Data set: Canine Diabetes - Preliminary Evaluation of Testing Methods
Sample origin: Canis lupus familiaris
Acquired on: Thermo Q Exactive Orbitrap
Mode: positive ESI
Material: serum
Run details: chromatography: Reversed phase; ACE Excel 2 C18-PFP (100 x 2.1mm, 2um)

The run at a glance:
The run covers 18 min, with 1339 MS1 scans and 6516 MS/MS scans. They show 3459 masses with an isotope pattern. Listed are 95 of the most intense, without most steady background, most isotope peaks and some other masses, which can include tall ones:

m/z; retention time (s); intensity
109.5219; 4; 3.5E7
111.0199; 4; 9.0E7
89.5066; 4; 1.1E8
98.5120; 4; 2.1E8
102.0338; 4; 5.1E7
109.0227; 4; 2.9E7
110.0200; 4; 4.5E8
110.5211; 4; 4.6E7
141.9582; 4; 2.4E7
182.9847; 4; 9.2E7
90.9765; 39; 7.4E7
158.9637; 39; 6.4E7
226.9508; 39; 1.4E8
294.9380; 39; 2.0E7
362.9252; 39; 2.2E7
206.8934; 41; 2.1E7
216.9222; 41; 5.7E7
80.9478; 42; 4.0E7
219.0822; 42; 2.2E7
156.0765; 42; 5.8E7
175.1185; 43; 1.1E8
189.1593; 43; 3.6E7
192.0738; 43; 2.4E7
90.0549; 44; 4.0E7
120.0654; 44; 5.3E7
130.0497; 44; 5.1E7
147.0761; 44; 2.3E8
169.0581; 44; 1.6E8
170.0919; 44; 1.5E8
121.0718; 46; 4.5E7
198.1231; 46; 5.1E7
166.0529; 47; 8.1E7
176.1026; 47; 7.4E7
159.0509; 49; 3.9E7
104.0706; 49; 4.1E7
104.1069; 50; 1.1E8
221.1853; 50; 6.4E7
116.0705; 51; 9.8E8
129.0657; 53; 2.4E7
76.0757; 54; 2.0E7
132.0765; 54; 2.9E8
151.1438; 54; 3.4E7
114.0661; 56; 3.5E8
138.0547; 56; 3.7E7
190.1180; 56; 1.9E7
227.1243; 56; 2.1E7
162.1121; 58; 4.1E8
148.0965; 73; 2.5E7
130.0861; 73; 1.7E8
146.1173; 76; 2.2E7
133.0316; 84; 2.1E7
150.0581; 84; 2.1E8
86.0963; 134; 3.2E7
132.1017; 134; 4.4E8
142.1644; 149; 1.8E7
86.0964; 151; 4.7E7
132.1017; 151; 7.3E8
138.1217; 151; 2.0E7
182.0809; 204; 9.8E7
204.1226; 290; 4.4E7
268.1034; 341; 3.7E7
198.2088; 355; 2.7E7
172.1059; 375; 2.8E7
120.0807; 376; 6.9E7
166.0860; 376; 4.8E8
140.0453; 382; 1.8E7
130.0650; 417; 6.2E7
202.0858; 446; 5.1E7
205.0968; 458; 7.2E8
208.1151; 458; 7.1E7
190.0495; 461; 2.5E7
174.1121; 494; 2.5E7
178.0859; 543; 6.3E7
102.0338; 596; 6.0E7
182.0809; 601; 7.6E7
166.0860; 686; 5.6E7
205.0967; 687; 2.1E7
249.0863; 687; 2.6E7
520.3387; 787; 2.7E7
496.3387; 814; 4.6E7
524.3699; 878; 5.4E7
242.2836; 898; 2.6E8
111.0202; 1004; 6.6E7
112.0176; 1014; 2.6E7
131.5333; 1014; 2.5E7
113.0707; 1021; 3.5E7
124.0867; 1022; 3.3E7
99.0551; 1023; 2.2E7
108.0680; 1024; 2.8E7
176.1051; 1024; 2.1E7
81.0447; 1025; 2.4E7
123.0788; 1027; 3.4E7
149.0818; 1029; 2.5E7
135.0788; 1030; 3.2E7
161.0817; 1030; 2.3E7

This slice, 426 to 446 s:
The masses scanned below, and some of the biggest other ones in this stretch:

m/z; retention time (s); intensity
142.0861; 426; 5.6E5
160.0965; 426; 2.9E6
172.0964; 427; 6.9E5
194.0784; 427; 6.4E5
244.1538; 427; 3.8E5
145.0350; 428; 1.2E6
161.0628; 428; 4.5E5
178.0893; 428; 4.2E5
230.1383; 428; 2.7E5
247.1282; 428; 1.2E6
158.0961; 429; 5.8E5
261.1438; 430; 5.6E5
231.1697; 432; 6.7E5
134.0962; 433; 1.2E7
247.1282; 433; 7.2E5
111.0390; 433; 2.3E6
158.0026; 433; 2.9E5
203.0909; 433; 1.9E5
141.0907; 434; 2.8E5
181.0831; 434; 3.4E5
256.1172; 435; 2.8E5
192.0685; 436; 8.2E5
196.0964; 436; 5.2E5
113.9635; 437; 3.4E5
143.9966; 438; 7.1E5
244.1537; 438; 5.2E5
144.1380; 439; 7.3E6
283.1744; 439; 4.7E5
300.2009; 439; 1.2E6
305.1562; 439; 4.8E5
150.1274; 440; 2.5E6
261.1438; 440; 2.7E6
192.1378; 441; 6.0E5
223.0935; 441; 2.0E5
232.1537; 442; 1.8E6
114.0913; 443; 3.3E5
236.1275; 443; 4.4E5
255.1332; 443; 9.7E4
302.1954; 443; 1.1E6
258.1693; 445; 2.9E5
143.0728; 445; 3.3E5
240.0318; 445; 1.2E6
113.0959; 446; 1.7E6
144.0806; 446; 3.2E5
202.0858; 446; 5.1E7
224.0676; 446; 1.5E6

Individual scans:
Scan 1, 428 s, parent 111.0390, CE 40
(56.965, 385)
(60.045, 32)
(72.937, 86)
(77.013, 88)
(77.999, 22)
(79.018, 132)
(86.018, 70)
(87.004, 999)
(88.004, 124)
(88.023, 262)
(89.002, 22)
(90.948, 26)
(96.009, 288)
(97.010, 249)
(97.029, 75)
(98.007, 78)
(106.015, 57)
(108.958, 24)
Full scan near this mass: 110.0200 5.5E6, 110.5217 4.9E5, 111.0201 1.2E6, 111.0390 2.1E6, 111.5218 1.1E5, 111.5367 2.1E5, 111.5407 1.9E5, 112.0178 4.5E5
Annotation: No formula scored well. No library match. The spectrum may be mixed.

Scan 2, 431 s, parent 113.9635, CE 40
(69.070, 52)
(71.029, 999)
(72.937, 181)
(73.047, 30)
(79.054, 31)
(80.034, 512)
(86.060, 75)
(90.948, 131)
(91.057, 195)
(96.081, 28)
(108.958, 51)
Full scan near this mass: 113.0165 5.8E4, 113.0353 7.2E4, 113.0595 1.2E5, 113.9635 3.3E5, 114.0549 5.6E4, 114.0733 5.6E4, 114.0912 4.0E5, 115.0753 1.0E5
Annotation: No formula scored well. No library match. The spectrum may be mixed.

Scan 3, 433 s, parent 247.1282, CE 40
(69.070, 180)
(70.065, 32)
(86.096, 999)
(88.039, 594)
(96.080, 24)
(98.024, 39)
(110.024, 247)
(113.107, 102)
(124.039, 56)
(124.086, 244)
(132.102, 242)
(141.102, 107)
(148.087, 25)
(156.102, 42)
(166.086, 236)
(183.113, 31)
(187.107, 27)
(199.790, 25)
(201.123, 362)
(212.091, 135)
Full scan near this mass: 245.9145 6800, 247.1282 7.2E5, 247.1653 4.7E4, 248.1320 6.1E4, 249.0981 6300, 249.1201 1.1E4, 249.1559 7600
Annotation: [M+H]+ of C10H18N2O5. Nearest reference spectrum aspartylleucine, CC(C)CC(NC(=O)C(N)CC(=O)O)C(=O)O; the fit is partial, so an isomer is as likely. (Carboxylic acids and derivatives).
Peaks: 212.091: C10H14NO4+ (H2O + NH3 lost); 201.123: C9H17N2O3+ (CH2O2 lost); 187.107: C8H15N2O3+ (C2H4O2 lost); 183.113: C9H15N2O2+ (CH2O2 + H2O lost); 166.086: C9H12NO2+; 156.102: C8H14NO2+ (C2H5NO3 lost); 141.102: C7H13N2O+; 132.102: C6H14NO2+; 124.039: C6H6NO2+; 113.107: C6H13N2+; 110.024: C5H4NO2+; 98.024: C4H4NO2+; 88.039: C3H6NO2+; 86.096: C5H12N+; 70.065: C4H8N+; 69.070: C5H9+

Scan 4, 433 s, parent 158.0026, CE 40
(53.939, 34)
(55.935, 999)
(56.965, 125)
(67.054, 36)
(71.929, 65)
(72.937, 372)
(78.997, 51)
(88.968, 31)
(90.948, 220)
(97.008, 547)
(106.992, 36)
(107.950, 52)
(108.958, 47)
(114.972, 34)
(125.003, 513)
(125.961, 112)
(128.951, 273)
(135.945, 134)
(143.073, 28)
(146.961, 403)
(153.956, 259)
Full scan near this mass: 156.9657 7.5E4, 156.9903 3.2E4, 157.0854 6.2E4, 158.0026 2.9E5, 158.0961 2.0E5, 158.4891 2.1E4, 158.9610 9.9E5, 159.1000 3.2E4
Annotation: Reads as inorganic or metal-containing ion. This scan alone may not settle the call.

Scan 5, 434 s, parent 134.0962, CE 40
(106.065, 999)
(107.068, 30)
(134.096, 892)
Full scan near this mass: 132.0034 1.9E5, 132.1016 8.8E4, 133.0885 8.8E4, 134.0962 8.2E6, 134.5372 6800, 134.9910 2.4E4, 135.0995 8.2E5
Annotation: Composition C9H12N+; not identified further.
Peaks: 134.096: precursor; 106.065: C7H8N+ (C2H4 lost)
Structure candidates for C9H11N [M+H]+, most likely first: 1,2,3,4-Tetrahydroquinoline, c1ccc2c(c1)CCCN2 (0.29); something else (0.71)

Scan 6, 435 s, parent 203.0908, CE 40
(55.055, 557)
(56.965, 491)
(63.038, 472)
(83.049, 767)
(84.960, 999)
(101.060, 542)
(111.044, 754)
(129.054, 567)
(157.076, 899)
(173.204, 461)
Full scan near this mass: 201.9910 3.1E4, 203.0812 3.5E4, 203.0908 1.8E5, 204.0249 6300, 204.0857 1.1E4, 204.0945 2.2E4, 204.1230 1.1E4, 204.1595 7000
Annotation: Best ion formula, uncertain: C9H15O5+. Some main peaks are unassigned, so the spectrum may be mixed.

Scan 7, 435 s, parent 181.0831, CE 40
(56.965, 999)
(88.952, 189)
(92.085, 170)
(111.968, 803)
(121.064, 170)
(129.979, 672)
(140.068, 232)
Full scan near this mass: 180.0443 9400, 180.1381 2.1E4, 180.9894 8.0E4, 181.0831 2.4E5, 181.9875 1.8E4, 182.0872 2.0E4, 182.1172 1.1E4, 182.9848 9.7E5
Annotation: Composition C8H14NaO3+; not identified further. This ion alone may not settle the call. Some main peaks are unassigned, so the spectrum may be mixed.

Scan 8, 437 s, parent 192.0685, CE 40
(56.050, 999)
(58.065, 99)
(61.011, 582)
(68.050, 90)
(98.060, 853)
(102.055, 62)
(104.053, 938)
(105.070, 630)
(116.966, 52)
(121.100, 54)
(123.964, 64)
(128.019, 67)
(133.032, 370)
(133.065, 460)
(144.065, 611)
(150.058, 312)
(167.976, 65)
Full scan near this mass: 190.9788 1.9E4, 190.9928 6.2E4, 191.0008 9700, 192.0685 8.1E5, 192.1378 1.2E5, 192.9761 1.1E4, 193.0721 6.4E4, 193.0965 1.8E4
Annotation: Tentative: N-acetyl-dl-methionine (C7H13NO3S, [M+H]+), CSCCC(NC(C)=O)C(=O)O, or a close isomer. (Organic acids and derivatives / Carboxylic acids and derivatives).
Peaks: 150.058: C5H12NO2S+ (C2H2O lost); 144.065: C6H10NO3+ (CH4S lost); 133.032: C5H9O2S+ (C2H5NO lost); 104.053: C4H10NS+ (C3H4O3 lost); 102.055: C4H8NO2+ (C3H6OS lost); 98.060: C5H8NO+ (C2H6O2S lost); 68.050: C4H6N+; 61.011: C2H5S+; 56.050: C3H6N+

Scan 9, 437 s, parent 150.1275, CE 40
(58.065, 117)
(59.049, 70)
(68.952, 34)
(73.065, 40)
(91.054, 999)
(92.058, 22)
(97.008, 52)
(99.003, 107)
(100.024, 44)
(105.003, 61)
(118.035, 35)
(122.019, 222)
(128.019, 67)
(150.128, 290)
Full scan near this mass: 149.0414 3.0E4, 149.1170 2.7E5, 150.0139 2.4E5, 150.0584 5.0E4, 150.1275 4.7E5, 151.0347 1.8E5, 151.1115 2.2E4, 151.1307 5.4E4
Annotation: Composition C10H16N+; not identified further. Class: Benzene and substituted derivatives.
Peaks: 150.128: precursor; 91.054: C7H7+ (C3H9N lost); 58.065: C3H8N+ (C7H8 lost)
Structure candidates, most likely first: Benzyltrimethylammonium, C[N+](C)(C)Cc1ccccc1 as [M]+ (0.37); Methamphetamine, CNC(C)Cc1ccccc1 as [M+H]+ (0.06); something else (0.57)

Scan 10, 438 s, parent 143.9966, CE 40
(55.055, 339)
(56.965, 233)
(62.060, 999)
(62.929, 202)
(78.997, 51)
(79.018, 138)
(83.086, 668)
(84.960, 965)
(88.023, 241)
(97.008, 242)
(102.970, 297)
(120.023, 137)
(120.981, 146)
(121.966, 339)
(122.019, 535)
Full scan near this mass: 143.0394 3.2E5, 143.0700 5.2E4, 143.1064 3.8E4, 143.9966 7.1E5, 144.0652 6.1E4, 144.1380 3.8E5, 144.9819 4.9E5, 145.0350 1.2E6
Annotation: Reads as inorganic or metal-containing ion. This scan alone may not settle the call.

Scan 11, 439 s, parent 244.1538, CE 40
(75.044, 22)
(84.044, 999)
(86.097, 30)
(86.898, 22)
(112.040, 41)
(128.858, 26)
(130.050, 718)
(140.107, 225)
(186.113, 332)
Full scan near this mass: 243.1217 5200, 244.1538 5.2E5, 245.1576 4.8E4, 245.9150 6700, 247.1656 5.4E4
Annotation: Composition C12H22NO4+; not identified further.
Peaks: 186.113: C9H16NO3+ (C3H6O lost); 140.107: C8H14NO+; 130.050: C5H8NO3+; 112.040: C5H6NO2+; 84.044: C4H6NO+

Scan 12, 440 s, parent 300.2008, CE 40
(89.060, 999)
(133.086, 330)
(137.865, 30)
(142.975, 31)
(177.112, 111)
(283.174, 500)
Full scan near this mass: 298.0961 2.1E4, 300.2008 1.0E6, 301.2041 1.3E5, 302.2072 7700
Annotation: [M+NH4]+ of C12H26O7: Hexaethylene glycol, OCCOCCOCCOCCOCCOCCO. Class: Organooxygen compounds.
Peaks: 283.174: C12H27O7+ (NH3 lost); 133.086: C6H13O3+ (piece *CCOCCOCCO); 89.060: C4H9O2+ (piece *CCOCCO)
Structure candidates for C12H26O7 [M+NH4]+, most likely first: Hexaethylene glycol, OCCOCCOCCOCCOCCOCCO (0.94); something else (0.06)

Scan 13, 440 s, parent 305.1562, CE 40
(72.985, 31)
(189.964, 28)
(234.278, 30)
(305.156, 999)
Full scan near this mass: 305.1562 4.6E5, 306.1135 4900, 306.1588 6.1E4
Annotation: Elutes with scan 12, and the two masses fit one molecule, C12H26O7, as [M+NH4]+ there and [M+Na]+ here. The ion is then C12H26NaO7+.

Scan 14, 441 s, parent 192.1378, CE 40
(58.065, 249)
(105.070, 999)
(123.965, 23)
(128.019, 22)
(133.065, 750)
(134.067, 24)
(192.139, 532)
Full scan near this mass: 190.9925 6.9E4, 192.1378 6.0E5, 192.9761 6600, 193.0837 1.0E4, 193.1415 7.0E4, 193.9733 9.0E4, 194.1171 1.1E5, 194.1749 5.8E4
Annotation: Composition C12H18NO+; not identified further.
Peaks: 192.139: precursor; 133.065: C9H9O+ (C3H9N lost); 105.070: C8H9+ (C4H9NO lost); 58.065: C3H8N+

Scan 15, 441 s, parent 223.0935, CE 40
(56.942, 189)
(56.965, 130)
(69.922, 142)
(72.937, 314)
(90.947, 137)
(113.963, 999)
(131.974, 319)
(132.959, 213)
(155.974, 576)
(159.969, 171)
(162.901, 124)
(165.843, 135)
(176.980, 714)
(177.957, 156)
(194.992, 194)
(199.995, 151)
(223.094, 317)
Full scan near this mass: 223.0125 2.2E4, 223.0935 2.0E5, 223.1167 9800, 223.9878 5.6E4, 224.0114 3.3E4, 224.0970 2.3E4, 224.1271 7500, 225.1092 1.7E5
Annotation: Reads as inorganic or metal-containing ion.

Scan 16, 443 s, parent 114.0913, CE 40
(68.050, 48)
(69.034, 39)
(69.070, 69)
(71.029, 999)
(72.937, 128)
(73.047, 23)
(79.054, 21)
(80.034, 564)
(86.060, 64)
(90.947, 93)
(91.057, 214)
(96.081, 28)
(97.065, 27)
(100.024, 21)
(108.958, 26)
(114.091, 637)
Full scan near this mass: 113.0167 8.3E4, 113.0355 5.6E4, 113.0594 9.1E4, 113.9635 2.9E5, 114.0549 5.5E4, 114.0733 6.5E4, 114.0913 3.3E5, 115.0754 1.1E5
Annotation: Best ion formula, uncertain: C6H12NO+. Some main peaks are unassigned, so the spectrum may be mixed. The spectrum may be mixed.

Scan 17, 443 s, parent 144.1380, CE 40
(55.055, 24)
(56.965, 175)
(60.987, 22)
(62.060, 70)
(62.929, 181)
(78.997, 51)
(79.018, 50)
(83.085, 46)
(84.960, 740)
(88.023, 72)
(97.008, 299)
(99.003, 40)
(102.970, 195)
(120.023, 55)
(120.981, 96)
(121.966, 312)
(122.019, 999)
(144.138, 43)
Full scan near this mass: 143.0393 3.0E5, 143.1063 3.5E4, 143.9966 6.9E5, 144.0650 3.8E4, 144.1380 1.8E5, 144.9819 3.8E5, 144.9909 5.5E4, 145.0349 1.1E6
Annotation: Composition C8H18NO+; not identified further. Some main peaks are unassigned, so the spectrum may be mixed. The spectrum may be mixed.

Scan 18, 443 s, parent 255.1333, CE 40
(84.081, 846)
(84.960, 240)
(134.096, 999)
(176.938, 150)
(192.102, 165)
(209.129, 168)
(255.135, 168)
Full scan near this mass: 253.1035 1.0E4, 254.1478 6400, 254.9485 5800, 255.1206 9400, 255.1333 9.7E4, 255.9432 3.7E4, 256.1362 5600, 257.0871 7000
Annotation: Ion C12H19N2O4+, likely [M+H]+ of C12H18N2O4; structure open.
Peaks: 255.135: precursor; 209.129: C11H17N2O2+ (CH2O2 lost); 192.102: C11H14NO2+ (CH5NO2 lost); 134.096: C9H12N+; 84.081: C5H10N+
Structure candidates for C12H18N2O4 [M+H]+, most likely first: NC(CCCCn1cccc1C(=O)CO)C(=O)O (in silico) (0.17); something else (0.83)

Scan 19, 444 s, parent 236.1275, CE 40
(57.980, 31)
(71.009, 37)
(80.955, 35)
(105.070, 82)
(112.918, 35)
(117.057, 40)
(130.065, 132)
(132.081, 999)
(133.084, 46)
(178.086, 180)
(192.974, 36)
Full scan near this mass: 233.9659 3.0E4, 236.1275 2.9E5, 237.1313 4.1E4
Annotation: Tentatively 2-(3-oxobutylamino)-3-phenylpropanoic acid, CC(=O)CCNC(Cc1ccccc1)C(=O)O (C13H17NO3, [M+H]+). Class: Carboxylic acids and derivatives.
Peaks: 178.086: C10H12NO2+ (C3H6O lost); 132.081: C9H10N+; 130.065: C9H8N+; 105.070: C8H9+
Structure candidates for C13H17NO3 [M+H]+, most likely first: 2-(3-oxobutylamino)-3-phenylpropanoic acid, CC(=O)CCNC(Cc1ccccc1)C(=O)O (0.51); something else (0.49)

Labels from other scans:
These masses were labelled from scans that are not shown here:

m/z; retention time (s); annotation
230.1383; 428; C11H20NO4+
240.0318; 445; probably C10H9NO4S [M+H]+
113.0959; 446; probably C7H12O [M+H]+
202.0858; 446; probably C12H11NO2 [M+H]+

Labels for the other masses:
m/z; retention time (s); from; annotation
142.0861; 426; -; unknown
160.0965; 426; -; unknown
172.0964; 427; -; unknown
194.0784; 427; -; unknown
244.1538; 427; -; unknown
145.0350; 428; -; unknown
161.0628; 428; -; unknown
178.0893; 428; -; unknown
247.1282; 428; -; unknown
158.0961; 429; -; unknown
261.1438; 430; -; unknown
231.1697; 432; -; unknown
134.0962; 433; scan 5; C9H12N+
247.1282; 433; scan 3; tentatively aspartylleucine or an isomer, C10H18N2O5 [M+H]+
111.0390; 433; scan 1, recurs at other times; unknown (perhaps background, or a peak's tail)
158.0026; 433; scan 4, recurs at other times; probably an inorganic or metal-containing ion (perhaps background, or a peak's tail)
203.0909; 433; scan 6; tentatively C9H15O5+ (the spectrum may be mixed)
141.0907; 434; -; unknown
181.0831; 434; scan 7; probably C8H14NaO3+ (the spectrum may be mixed)
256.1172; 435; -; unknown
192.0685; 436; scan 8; tentatively N-acetyl-dl-methionine or an isomer, C7H13NO3S [M+H]+
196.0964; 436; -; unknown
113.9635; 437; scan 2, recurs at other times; unknown (perhaps background, or a peak's tail)
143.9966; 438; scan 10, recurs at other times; probably an inorganic or metal-containing ion (perhaps background, or a peak's tail)
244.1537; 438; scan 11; C12H22NO4+
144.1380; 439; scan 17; probably C8H18NO+ (the spectrum may be mixed)
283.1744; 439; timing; probably [M+H]+ of the molecule that gives 300.2009 (Hexaethylene glycol), usually a lab contaminant
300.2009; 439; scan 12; Hexaethylene glycol, C12H26O7 [M+NH4]+, usually a lab contaminant
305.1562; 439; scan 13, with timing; probably [M+Na]+ of the molecule that gives 300.2009 (Hexaethylene glycol), usually a lab contaminant
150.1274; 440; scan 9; C10H16N+
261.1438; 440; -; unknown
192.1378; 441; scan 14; C12H18NO+
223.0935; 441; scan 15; probably an inorganic or metal-containing ion
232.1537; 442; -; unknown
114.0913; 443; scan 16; tentatively C6H12NO+ (the spectrum may be mixed)
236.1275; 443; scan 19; tentatively 2-(3-oxobutylamino)-3-phenylpropanoic acid, C13H17NO3 [M+H]+
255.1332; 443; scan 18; probably C12H18N2O4 [M+H]+
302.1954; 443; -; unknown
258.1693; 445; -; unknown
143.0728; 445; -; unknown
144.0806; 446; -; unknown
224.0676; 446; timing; probably [M+Na]+ of the molecule that gives 202.0858 (C12H11NO2)

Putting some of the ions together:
- At 439 s, 3 masses probably come from one molecule, Hexaethylene glycol (C12H26O7), usually a lab contaminant: 300.2009 [M+NH4]+, 283.1744 [M+H]+ and 305.1562 [M+Na]+.
- At 446 s, 2 masses probably come from one molecule, C12H11NO2: 202.0858 [M+H]+ and 224.0676 [M+Na]+.